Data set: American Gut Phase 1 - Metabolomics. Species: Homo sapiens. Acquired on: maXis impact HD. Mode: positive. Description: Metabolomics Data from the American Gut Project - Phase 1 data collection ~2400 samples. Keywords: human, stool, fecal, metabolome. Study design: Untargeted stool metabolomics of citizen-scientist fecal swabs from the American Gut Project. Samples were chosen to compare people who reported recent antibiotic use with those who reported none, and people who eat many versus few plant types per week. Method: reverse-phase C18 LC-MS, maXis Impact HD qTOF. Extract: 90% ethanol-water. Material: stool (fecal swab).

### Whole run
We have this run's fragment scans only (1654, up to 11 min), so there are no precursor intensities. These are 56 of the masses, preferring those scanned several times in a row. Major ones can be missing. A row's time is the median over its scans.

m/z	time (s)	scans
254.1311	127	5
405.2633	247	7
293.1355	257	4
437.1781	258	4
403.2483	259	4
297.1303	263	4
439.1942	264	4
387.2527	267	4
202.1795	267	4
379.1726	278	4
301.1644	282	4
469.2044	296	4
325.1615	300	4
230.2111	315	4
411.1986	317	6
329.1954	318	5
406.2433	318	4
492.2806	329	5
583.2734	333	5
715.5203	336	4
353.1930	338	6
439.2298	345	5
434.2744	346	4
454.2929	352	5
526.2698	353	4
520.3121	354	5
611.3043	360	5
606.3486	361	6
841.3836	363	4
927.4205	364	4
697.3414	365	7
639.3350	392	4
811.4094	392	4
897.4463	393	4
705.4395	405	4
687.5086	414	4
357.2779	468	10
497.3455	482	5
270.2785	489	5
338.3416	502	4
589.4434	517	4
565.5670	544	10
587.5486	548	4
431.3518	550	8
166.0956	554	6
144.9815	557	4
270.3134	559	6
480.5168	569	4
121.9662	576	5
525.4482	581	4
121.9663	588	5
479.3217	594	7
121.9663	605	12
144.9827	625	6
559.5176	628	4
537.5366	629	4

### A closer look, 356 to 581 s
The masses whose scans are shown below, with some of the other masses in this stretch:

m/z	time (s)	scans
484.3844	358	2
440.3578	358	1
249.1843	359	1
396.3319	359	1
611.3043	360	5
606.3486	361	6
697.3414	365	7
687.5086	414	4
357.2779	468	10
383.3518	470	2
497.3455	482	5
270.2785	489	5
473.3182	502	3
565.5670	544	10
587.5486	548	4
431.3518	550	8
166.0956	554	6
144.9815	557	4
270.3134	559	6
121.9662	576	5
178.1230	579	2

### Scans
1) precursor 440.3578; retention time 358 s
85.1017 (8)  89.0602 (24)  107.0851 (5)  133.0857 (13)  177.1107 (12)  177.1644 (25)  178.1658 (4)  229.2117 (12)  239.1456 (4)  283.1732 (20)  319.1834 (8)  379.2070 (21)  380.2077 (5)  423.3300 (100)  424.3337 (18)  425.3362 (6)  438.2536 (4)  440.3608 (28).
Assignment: [M+NH4]+ of C22H46O7; a weak lead is CCCCCCCCCCOCCOCCOCCOCCOCCOCCO or something close to it. Class: Organooxygen compounds.
Peak assignments:
85.1017 C6H13+
89.0602 C4H9O2+
107.0851 C8H11+
177.1644 C13H21+
283.1732 C12H27O7+
423.3300 C22H47O7+ loss of NH3
440.3608 precursor

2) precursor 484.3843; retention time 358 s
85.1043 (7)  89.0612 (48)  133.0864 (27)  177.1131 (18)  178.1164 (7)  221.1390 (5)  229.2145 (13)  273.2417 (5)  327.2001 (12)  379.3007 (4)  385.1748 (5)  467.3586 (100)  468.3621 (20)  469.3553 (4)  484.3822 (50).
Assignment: C24H54NO8+; most likely C24H50O8 as [M+NH4]+. No structure assigned. A better scan would help confirm this.
Chance of each structure for C24H50O8 [M+NH4]+:
CCCCCCCCCCOCCOCCOCCOCCOCCOCCOCCO, p=0.24
not listed, p=0.76
Peak assignments:
221.1390 C10H21O5+
229.2145 C14H29O2+
327.2001 C14H31O8+
467.3586 C24H51O8+ loss of NH3
484.3822 precursor

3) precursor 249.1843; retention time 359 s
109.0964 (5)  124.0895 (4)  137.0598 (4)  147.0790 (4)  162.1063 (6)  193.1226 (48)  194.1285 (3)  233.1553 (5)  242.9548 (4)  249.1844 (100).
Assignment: Tentatively 3',5'-Bis(tert-butyl)-4'-hydroxyacetophenone, CC(=O)c1cc(C(C)(C)C)c(O)c(C(C)(C)C)c1 (C16H24O2, [M+H]+). A better scan would help confirm this.
Chance of each structure for C16H24O2 [M+H]+:
3',5'-Bis(tert-butyl)-4'-hydroxyacetophenone, CC(=O)c1cc(C(C)(C)C)c(O)c(C(C)(C)C)c1, p=0.62
not listed, p=0.38
Peak assignments:
137.0598 C8H9O2+
193.1226 C12H17O2+ loss of C4H8
249.1844 precursor

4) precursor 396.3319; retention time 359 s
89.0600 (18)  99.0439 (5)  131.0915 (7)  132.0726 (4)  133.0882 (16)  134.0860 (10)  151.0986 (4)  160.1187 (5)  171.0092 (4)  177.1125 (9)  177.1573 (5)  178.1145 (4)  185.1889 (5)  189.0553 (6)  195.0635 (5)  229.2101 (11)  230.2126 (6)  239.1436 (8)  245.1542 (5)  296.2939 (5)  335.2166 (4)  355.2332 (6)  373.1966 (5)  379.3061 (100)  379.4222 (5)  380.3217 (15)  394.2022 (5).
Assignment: C20H46NO6+; most likely C20H42O6 as [M+NH4]+. No structure assigned. Class: Organooxygen compounds. A better scan would help confirm this.
Chance of each structure for C20H42O6 [M+NH4]+:
2-[2-[2-[2-(2-decoxyethoxy)ethoxy]ethoxy]ethoxy]ethanol, CCCCCCCCCCOCCOCCOCCOCCOCCO, p=0.36
CCCCCCC(C)CCOCCOCCOCCOCCOCCO, p=0.06
CCC(C)CCCCCCOCCOCCOCCOCCOCCO, p=0.05
CC(C)CCCC(C)CCOCCOCCOCCOCCOCCO, p=0.04
not listed, p=0.49
Peak assignments:
89.0600 C4H9O2+
99.0439 C5H7O2+
177.1125 C8H17O4+
185.1889 C12H25O+
296.2939 C19H38NO+
379.3061 C20H43O6+ loss of NH3

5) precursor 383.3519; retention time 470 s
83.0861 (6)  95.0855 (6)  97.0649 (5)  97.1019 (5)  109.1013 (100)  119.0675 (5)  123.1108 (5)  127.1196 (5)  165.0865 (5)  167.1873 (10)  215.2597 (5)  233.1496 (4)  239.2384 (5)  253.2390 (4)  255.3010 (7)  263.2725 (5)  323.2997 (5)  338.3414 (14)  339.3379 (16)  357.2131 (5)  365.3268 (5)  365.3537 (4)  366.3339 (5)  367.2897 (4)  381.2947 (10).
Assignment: The ion is C24H47O3+.
Peak assignments:
83.0861 C6H11+
95.0855 C7H11+
97.0649 C6H9O+
97.1019 C7H13+
109.1013 C8H13+
263.2725 C19H35+

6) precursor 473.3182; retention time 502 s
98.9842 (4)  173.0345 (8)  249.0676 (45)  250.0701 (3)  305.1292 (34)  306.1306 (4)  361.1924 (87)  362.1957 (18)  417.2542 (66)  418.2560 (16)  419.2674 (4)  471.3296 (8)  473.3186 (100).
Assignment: C29H46O3P+; most likely C29H45O3P as [M+H]+. No structure assigned. Class: Benzene and substituted derivatives.
Chance of each structure for C29H45O3P [M+H]+:
CC(C)(C)c1ccc(OP(C)(=O)Oc2ccc(C(C)(C)C)cc2C(C)(C)C)c(C(C)(C)C)c1, p=0.25
bis(2,4-ditert-butylphenyl) methyl phosphite, COP(Oc1ccc(C(C)(C)C)cc1C(C)(C)C)Oc1ccc(C(C)(C)C)cc1C(C)(C)C, p=0.14
Cc1cc(C(C)(C)C)c(OP(O)Oc2ccc(C(C)(C)C)cc2C(C)(C)C)c(C(C)(C)C)c1, p=0.11
not listed, p=0.50
Peak assignments:
249.0676 C13H14O3P+
305.1292 C17H22O3P+
361.1924 C21H30O3P+
417.2542 C25H38O3P+ loss of C4H8
473.3186 precursor

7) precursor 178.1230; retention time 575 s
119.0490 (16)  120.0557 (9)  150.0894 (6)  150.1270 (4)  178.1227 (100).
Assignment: C11H16NO+; most likely C11H15NO as [M+H]+. No structure assigned.
Chance of each structure for C11H15NO [M+H]+:
4-(Diethylamino)benzaldehyde, CCN(CC)c1ccc(C=O)cc1, p=0.43
not listed, p=0.57
Peak assignments:
119.0490 C8H7O+ loss of C3H9N
120.0557 C8H8O+•
150.1270 C10H16N+ loss of CO
178.1227 precursor

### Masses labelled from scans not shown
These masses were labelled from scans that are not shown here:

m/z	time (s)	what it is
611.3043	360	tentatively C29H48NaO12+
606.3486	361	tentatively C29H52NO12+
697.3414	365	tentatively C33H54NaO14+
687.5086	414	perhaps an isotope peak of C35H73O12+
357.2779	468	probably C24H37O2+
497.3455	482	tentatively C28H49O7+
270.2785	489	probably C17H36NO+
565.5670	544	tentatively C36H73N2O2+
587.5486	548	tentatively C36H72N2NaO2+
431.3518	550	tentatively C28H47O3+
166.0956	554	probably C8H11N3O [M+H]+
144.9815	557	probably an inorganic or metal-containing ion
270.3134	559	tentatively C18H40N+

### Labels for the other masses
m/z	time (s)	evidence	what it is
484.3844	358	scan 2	probably C24H50O8 [M+NH4]+
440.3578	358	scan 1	tentatively CCCCCCCCCCOCCOCCOCCOCCOCCOCCO or an isomer, C22H46O7 [M+NH4]+, usually a lab contaminant
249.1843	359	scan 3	tentatively 3',5'-Bis(tert-butyl)-4'-hydroxyacetophenone, C16H24O2 [M+H]+, usually a lab contaminant
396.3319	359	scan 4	probably C20H42O6 [M+NH4]+
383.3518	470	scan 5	C24H47O3+
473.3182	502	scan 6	probably C29H45O3P [M+H]+
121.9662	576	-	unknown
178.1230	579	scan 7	probably C11H15NO [M+H]+